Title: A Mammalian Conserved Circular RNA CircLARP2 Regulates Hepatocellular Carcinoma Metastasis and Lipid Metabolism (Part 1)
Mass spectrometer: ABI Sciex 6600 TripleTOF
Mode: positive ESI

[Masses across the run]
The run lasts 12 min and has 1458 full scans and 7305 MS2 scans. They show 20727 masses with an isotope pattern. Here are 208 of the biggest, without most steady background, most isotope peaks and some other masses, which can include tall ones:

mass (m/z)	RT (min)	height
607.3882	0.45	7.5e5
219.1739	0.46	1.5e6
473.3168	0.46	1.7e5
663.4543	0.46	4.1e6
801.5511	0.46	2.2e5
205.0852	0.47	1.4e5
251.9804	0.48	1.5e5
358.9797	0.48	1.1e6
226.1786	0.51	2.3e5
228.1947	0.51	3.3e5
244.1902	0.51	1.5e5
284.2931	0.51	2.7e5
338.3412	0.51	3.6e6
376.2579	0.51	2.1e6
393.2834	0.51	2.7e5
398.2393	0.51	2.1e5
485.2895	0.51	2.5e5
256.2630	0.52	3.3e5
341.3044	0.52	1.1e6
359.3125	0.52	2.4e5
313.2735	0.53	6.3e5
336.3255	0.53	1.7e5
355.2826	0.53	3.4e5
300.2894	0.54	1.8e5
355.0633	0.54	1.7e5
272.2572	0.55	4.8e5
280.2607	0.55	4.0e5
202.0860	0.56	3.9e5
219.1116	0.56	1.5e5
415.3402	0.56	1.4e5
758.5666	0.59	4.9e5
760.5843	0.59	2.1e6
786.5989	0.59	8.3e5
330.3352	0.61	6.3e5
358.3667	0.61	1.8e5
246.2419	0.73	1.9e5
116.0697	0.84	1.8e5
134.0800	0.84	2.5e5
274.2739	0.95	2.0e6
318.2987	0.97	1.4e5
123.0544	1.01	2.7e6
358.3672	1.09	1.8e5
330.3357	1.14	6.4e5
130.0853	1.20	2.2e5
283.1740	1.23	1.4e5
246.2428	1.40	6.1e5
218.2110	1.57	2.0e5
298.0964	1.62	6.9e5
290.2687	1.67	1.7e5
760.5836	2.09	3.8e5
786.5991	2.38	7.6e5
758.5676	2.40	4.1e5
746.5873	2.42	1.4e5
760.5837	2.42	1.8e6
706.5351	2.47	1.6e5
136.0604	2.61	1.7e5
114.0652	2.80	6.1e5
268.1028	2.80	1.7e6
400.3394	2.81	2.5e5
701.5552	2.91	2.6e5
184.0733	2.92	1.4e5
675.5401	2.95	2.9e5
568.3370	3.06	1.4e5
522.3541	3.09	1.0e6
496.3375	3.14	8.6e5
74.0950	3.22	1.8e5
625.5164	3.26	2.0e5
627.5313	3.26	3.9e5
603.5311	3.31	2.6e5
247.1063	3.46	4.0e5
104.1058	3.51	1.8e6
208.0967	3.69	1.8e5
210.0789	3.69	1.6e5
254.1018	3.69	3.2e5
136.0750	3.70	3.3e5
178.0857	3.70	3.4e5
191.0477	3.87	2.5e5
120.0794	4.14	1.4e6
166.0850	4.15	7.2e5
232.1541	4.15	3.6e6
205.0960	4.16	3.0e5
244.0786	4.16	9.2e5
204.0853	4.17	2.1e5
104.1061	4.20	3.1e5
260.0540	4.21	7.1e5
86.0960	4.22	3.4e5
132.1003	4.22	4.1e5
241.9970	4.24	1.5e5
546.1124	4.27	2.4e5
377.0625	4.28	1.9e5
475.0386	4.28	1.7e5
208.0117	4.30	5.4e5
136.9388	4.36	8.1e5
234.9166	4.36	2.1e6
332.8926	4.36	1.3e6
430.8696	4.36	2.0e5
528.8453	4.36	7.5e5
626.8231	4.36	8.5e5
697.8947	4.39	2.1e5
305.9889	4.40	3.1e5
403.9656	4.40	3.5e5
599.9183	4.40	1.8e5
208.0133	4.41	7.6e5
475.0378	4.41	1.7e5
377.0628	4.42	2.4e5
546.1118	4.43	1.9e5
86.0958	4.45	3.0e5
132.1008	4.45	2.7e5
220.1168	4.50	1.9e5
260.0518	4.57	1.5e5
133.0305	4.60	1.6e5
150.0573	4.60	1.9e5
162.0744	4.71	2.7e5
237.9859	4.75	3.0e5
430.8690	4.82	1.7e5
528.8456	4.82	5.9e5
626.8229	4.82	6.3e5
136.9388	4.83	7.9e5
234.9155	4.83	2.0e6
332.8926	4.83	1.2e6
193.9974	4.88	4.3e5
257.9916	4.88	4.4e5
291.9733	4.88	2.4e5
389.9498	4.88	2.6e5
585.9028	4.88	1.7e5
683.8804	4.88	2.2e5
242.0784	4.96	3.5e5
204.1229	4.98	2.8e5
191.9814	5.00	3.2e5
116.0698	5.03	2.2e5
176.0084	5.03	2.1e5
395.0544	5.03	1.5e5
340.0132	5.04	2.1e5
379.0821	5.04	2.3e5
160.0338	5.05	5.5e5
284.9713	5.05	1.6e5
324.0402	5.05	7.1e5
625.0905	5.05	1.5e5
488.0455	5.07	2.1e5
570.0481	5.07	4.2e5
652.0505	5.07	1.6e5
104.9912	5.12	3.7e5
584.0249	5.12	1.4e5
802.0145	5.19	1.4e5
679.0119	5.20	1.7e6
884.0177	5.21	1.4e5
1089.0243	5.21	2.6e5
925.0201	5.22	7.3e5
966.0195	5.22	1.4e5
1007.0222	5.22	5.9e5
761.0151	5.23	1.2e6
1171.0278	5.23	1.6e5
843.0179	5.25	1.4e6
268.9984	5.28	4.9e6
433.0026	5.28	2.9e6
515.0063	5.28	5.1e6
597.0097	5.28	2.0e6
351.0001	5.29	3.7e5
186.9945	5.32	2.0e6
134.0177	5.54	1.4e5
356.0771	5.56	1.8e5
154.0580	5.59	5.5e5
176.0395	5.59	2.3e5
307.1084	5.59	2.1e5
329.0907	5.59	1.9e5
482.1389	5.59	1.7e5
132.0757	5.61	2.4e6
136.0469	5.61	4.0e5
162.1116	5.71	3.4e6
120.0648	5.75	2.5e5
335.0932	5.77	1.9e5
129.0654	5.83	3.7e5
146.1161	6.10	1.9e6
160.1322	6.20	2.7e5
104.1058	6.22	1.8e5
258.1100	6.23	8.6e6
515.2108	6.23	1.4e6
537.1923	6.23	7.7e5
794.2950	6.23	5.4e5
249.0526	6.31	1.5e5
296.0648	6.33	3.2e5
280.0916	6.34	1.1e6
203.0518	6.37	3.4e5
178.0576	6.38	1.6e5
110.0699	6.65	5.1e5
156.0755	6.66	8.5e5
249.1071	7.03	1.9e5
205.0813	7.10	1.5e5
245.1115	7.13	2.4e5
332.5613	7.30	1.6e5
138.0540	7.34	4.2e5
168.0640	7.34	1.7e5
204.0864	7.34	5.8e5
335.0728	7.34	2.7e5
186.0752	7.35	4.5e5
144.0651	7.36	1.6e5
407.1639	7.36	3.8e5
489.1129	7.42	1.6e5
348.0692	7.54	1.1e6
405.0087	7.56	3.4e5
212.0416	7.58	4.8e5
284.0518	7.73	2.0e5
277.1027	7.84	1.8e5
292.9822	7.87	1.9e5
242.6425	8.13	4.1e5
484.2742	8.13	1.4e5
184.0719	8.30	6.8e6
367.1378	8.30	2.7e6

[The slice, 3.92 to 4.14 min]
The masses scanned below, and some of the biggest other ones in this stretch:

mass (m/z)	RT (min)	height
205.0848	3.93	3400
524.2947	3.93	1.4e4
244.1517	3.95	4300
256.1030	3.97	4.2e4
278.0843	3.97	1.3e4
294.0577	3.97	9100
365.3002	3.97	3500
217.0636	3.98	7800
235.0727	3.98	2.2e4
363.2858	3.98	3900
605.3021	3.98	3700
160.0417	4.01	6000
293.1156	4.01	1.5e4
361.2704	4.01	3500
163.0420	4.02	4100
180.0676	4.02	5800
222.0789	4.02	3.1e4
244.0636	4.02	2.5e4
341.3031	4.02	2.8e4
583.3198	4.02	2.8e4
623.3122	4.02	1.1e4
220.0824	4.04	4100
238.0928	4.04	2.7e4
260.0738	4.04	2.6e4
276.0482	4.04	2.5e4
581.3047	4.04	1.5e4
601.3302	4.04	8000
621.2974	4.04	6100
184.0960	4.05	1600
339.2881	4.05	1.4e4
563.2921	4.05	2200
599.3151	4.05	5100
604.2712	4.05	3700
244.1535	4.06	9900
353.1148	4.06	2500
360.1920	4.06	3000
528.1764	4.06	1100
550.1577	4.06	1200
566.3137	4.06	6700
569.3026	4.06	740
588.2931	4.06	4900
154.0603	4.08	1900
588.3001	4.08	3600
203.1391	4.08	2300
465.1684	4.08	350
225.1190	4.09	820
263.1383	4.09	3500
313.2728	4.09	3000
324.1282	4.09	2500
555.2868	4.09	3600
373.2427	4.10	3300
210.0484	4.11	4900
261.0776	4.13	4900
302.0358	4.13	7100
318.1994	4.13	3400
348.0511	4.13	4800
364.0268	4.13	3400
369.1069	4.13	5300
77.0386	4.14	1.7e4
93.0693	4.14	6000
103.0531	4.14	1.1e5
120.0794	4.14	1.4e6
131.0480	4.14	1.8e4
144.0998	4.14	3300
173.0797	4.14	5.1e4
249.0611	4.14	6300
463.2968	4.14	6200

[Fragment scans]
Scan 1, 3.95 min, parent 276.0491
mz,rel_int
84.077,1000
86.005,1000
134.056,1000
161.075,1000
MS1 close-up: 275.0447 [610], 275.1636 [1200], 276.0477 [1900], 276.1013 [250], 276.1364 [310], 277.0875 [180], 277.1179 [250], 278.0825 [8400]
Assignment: Tentative composition C9H11KN5O3+. Another ion of the same compound would help confirm this.

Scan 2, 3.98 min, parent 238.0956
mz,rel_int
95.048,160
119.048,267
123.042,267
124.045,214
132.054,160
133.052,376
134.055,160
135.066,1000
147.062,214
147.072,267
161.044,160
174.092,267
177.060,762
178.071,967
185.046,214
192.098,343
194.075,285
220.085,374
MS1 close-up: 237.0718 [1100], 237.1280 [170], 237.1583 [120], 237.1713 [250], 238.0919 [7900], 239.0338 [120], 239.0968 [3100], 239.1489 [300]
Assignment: Elutes with scan 1, and the two masses fit one molecule, C9H11N5O3, as [M+K]+ there and [M+H]+ here. Going by this scan only: Losses from the precursor: H2O to 220.085.

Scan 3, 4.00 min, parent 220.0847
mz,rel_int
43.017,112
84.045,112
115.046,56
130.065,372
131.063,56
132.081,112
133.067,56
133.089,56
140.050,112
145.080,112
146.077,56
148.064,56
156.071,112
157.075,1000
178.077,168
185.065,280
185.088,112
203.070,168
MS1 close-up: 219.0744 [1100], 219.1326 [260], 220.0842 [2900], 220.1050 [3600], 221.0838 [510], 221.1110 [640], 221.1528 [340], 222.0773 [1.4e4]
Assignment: By mass alone: 130.065 C9H8N+, 84.045 C4H6NO+, 43.017 C2H3O+. Commonly read as 130.065 (indole methylene), though other structures fit. The spectrum may be mixed.

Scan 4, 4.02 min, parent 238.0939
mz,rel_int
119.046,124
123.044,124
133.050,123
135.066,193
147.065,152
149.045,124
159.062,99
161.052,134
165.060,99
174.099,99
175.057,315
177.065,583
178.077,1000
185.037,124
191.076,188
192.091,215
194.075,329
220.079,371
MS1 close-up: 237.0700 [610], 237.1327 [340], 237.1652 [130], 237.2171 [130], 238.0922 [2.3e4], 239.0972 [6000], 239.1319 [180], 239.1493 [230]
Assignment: Comes out with scan 1, and the two masses fit one molecule, C9H11N5O3, as [M+K]+ there and [M+H]+ here. Without that clue: Unknown.

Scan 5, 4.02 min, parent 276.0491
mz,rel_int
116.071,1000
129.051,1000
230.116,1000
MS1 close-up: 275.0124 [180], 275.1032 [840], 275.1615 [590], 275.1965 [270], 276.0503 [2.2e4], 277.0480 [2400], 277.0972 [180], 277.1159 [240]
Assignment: Tentative composition C9H11KN5O3+. Another ion of the same compound would help confirm this. Much of the strong signal is not assigned to this ion.

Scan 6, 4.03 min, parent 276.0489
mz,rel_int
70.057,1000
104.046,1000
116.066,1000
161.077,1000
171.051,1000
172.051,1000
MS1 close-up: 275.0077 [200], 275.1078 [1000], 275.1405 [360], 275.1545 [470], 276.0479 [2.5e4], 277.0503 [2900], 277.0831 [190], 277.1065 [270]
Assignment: Tentative composition C9H11KN5O3+. Another ion of the same compound would help confirm this.
Peak assignments: 171.051: C5H7N4O3+; 172.051: C9H6N3O+

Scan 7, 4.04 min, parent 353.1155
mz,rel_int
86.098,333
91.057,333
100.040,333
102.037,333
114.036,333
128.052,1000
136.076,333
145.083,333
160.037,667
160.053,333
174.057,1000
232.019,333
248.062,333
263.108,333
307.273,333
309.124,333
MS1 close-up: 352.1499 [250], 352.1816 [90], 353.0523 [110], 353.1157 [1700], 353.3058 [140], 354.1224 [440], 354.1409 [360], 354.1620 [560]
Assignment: [M+H]+ of C16H20N2O5S; best candidate, uncertain: Benzylpenicilloic acid, CC1(C)SC(C(NC(=O)Cc2ccccc2)C(=O)O)NC1C(=O)O. This scan alone may not settle the call.
Candidates for C16H20N2O5S [M+H]+, with the chance of each: Benzylpenicilloic acid, CC1(C)SC(C(NC(=O)Cc2ccccc2)C(=O)O)NC1C(=O)O, p=65%; CC1(C)C(C(=O)O)N2C(=O)C(NC(=O)Cc3ccccc3)C2[SH]1O, p=6%; something else, p=29%
Peak assignments: 86.098: C5H12N+; 91.057: C4H11S+; 100.040: C4H6NO2+; 102.037: C4H8NS+; 114.036: C5H8NS+; 128.052: C6H10NS+; 136.076: C8H10NO+; 174.057: C7H12NO2S+; 263.108: C15H19O2S+ (loss of CH2N2O3); 309.124: C15H21N2O3S+ (loss of CO2)

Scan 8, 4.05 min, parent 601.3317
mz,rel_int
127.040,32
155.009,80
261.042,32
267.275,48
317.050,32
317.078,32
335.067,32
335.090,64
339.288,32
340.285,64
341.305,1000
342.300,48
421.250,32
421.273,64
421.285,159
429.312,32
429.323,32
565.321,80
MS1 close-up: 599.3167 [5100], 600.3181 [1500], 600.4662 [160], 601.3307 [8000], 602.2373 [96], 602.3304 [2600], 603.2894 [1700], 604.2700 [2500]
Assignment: A weak lead: LPI 18:0, C27H53O12P, [M+H]+.
Peak assignments: 155.009: C3H8O5P+; 341.305: C21H41O3+; 421.273: C21H42O6P+; 421.285: C25H42O3P+

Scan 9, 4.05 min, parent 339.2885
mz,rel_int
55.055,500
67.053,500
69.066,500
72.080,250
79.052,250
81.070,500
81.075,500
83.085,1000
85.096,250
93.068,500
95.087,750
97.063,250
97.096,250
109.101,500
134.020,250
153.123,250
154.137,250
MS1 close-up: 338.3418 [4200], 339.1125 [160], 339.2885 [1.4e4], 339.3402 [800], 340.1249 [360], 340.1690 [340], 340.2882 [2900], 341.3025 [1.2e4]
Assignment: By mass alone: 109.101 C8H13+, 95.087 C7H11+, 83.085 C6H11+, 81.070 C6H9+, 72.080 C4H10N+, 55.055 C4H7+.

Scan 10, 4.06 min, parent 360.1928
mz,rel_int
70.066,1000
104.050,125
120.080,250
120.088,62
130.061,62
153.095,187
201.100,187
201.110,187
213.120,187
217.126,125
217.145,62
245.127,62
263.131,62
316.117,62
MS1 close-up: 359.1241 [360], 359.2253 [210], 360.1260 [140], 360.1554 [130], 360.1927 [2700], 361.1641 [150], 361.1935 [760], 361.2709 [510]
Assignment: Tentatively Phe-Pro-Pro, NC(Cc1ccccc1)C(=O)N1CCCC1C(=O)N1CCCC1C(=O)O or a related isomer (C19H25N3O4, [M+H]+). This scan alone may not settle the call.
Peak assignments: 70.066: C4H8N+; 104.050: C7H6N+; 120.080: C8H10N+; 130.061: C4H8N3O2+; 201.100: C12H13N2O+; 245.127: C14H17N2O2+

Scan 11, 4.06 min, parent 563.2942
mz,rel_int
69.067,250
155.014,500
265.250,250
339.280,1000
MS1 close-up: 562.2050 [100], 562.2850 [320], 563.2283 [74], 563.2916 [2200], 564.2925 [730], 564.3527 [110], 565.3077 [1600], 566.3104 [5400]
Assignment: Tentative composition C27H48O10P+. Another ion of the same compound would help confirm this.
Peak assignments: 265.250: C18H33O+

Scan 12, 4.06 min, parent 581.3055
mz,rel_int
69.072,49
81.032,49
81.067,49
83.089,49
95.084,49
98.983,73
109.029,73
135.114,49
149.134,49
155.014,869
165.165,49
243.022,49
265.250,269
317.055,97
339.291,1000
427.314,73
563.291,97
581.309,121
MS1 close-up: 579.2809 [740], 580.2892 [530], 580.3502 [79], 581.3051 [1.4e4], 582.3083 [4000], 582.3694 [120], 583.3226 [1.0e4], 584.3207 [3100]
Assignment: A weak lead: LPI 18:1, C27H51O12P, [M+H-H2O]+.
Peak assignments: 95.084: C7H11+; 98.983: H4O4P+; 109.029: C6H5O2+; 165.165: C12H21+; 265.250: C18H33O+; 317.055: C16H14O5P+; 339.291: C21H39O3+; 581.309: precursor

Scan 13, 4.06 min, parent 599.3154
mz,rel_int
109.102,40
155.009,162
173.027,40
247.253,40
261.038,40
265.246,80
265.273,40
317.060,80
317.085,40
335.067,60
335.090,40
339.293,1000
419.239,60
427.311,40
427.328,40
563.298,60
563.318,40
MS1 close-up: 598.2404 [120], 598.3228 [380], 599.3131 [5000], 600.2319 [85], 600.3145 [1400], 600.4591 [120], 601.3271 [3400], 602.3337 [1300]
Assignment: Elutes with scan 12, and together they fit one molecule, C27H51O12P, as [M+H-H2O]+ there and [M+H]+ here. So this ion is probably C27H52O12P+.

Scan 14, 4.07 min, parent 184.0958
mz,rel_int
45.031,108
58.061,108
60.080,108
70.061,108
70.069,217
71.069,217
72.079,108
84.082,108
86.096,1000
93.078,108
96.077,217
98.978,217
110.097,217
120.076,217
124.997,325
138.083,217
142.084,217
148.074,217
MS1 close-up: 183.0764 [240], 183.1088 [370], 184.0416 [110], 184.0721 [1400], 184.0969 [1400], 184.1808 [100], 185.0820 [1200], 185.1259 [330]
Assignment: Tentative composition C9H14NO3+. Another ion of the same compound would help confirm this. The spectrum may be mixed.

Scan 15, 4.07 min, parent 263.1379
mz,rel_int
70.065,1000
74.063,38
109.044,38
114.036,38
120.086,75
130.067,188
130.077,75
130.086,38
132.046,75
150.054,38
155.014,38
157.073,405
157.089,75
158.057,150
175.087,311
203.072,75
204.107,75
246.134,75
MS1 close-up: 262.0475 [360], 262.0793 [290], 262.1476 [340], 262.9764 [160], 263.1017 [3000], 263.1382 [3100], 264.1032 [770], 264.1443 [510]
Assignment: By mass alone: 70.065 C4H8N+. Commonly read as 70.065 (proline immonium), though other structures fit. Ranked ion formulas (unconfirmed): C14H19N2O3+, score 0.43. The spectrum may be mixed.

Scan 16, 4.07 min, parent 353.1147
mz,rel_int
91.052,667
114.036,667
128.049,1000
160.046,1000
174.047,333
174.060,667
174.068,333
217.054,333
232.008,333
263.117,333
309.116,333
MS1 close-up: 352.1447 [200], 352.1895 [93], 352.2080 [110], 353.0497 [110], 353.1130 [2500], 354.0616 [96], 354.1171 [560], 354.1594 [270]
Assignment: Tentative composition C16H21N2O5S+.

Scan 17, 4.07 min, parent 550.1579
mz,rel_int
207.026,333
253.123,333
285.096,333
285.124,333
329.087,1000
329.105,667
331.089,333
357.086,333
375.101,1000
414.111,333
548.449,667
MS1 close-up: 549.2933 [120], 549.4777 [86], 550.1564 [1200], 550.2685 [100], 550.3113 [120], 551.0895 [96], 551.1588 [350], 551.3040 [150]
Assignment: Tentative composition C26H29N3NaO7S+. Another ion of the same compound would help confirm this.
Peak assignments: 329.087: C18H14N2NaO3+

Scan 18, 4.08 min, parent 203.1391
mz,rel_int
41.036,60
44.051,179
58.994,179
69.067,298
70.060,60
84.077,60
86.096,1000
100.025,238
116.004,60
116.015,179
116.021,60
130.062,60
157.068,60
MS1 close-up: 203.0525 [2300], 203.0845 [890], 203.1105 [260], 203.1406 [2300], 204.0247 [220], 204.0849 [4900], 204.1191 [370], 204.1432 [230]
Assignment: Tentative composition C9H19N2O3+. This scan alone may not settle the call. The spectrum may be mixed.
Peak assignments: 44.051: C2H6N+; 86.096: C5H12N+

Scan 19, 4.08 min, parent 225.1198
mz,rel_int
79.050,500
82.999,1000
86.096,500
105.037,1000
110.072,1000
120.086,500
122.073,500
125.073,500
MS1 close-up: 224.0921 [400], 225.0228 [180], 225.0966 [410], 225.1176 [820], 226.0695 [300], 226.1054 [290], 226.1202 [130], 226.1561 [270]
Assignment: Tentative composition C9H18N2NaO3+. Another ion of the same compound would help confirm this. The spectrum may be mixed.
Peak assignments: 86.096: C5H12N+

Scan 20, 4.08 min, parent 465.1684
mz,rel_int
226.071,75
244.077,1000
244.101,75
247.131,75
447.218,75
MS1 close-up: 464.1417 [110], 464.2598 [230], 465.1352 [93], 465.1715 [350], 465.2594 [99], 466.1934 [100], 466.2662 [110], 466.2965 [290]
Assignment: Tentatively N-acetylglucosamine, CC(=O)NC1C(O)OC(CO)C(O)C1O or a related isomer (C8H15NO6, [2M+Na]+). Class: Organooxygen compounds. Another ion of the same compound would help confirm this. The spectrum may be mixed.
Peak assignments: 226.071: C10H12NO5+; 244.077: C8H15NNaO6+; 244.101: C7H18NO8+

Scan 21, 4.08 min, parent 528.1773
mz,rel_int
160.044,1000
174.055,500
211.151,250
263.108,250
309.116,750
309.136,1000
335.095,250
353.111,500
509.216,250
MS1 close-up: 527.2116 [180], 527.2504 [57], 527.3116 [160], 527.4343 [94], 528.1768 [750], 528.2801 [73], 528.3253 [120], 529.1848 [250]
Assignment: Tentative composition C26H30N3O7S+. This scan alone may not settle the call.
Candidates for C26H29N3O7S [M+H]+, with the chance of each: CC1(C)SC(C(NC(=O)Cc2ccccc2)C(=O)O)N(C(=O)CNC(=O)Cc2ccccc2)C1C(=O)O, p=31%; something else, p=69%
Peak assignments: 174.055: C10H8NO2+; 211.151: C13H23S+; 309.116: C16H21O4S+; 335.095: C17H19O5S+

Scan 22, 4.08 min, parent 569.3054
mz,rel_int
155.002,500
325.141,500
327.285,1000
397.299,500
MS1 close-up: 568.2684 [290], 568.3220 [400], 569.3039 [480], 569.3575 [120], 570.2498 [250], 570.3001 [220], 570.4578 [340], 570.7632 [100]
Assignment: Tentative composition C26H50O11P+. Another ion of the same compound would help confirm this. The spectrum may be mixed.

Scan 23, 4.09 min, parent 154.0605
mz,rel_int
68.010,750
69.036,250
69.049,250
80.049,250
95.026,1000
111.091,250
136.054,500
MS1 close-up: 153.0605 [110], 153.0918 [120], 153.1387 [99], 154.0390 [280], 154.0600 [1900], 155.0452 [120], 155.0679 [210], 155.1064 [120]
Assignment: Tentative composition C6H8N3O2+. This scan alone may not settle the call. Much of the strong signal is not assigned to this ion.

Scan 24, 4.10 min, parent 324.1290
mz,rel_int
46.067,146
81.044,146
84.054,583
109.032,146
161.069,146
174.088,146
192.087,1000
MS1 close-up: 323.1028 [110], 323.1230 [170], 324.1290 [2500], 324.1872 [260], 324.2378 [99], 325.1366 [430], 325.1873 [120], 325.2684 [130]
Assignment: Losses from the precursor: C5H8O4 to 192.087. By mass alone: 81.044 C4H5N2+.

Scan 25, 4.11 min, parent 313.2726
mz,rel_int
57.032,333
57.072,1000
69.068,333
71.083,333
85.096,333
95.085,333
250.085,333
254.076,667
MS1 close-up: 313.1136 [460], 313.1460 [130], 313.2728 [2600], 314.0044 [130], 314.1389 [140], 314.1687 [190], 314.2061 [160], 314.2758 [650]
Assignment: Tentative composition C19H37O3+. This scan alone may not settle the call. Much of the strong signal is not assigned to this ion.

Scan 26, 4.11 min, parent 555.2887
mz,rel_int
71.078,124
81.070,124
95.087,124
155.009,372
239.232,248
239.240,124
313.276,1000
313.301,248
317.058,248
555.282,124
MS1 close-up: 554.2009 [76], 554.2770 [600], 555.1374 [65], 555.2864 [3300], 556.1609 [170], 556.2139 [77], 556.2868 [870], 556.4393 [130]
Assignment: By mass alone: 95.087 C7H11+, 81.070 C6H9+. Ranked ion formulas (unconfirmed): C23H49NaO11P+, score 0.10.

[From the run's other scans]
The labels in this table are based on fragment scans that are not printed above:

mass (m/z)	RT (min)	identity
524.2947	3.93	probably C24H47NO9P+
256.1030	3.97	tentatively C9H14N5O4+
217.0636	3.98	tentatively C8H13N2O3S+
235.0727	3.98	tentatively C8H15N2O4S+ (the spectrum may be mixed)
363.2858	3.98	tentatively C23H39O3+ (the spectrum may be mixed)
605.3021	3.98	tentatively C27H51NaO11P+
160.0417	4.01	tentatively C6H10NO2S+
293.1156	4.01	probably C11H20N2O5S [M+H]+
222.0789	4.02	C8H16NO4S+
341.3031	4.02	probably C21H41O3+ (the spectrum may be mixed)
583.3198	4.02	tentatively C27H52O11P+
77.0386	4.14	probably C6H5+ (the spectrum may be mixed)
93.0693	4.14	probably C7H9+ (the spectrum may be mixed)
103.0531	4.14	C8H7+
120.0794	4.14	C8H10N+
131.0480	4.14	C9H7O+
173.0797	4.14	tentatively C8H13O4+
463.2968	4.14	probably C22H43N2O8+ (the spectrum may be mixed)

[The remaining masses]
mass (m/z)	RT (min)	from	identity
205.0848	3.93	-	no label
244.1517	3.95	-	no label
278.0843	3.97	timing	probably [M+Na]+ of the molecule that gives 256.1030 (tentatively C9H13N5O4)
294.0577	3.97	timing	probably [M+K]+ of the molecule that gives 256.1030 (tentatively C9H13N5O4)
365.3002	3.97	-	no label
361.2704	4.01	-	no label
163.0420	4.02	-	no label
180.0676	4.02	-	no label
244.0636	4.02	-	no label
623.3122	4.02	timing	probably [M+Na]+ of the molecule that gives 601.3302 (tentatively LPI 18:0)
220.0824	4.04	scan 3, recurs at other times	no label (perhaps background, or a peak's tail)
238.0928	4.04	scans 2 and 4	no label
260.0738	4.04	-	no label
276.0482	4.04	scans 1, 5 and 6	tentatively C9H11KN5O3+
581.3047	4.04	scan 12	tentatively LPI 18:1, C27H51O12P [M+H-H2O]+
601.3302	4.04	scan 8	tentatively LPI 18:0, C27H53O12P [M+H]+
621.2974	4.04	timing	probably [M+Na]+ of the molecule that gives 581.3047 (tentatively LPI 18:1)
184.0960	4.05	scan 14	tentatively C9H14NO3+ (the spectrum may be mixed)
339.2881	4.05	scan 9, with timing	probably an in-source fragment of the molecule that gives 581.3047 (tentatively LPI 18:1)
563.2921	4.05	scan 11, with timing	probably [M+H-2H2O]+ of the molecule that gives 581.3047 (tentatively LPI 18:1)
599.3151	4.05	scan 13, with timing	probably [M+H]+ of the molecule that gives 581.3047 (tentatively LPI 18:1)
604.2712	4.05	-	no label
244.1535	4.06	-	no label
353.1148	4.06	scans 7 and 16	tentatively Benzylpenicilloic acid, C16H20N2O5S [M+H]+
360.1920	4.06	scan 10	tentatively Phe-Pro-Pro or an isomer, C19H25N3O4 [M+H]+
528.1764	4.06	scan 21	tentatively C26H30N3O7S+
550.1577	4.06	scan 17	tentatively C26H29N3NaO7S+
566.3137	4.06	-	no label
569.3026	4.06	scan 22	tentatively C26H50O11P+ (the spectrum may be mixed)
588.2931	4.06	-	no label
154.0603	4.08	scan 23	tentatively C6H8N3O2+ (the spectrum may be mixed)
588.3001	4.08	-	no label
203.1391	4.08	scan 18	tentatively C9H19N2O3+ (the spectrum may be mixed)
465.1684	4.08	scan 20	tentatively N-acetylglucosamine or an isomer, C8H15NO6 [2M+Na]+ (the spectrum may be mixed)
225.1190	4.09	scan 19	tentatively C9H18N2NaO3+ (the spectrum may be mixed)
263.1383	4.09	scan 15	no label
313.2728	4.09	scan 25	tentatively C19H37O3+ (the spectrum may be mixed)
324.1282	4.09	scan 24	no label
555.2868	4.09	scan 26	no label
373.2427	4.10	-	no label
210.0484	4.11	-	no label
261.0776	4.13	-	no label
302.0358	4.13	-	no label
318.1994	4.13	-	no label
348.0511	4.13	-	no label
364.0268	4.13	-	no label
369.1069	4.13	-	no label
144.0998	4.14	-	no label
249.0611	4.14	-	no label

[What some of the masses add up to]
- At 3.97 min, 3 masses probably come from one molecule, C9H13N5O4: 256.1030 [M+H]+, 278.0843 [M+Na]+ and 294.0577 [M+K]+.
- At 4.04 min, 2 masses probably come from one molecule, tentatively LPI 18:0 (C27H53O12P): 601.3302 [M+H]+ and 623.3122 [M+Na]+.
- At 4.04 min, 5 masses probably come from one molecule, tentatively LPI 18:1 (C27H51O12P): 581.3047 [M+H-H2O]+, 599.3151 [M+H]+, 621.2974 [M+Na]+, 563.2921 [M+H-2H2O]+ and 339.2881 fragment.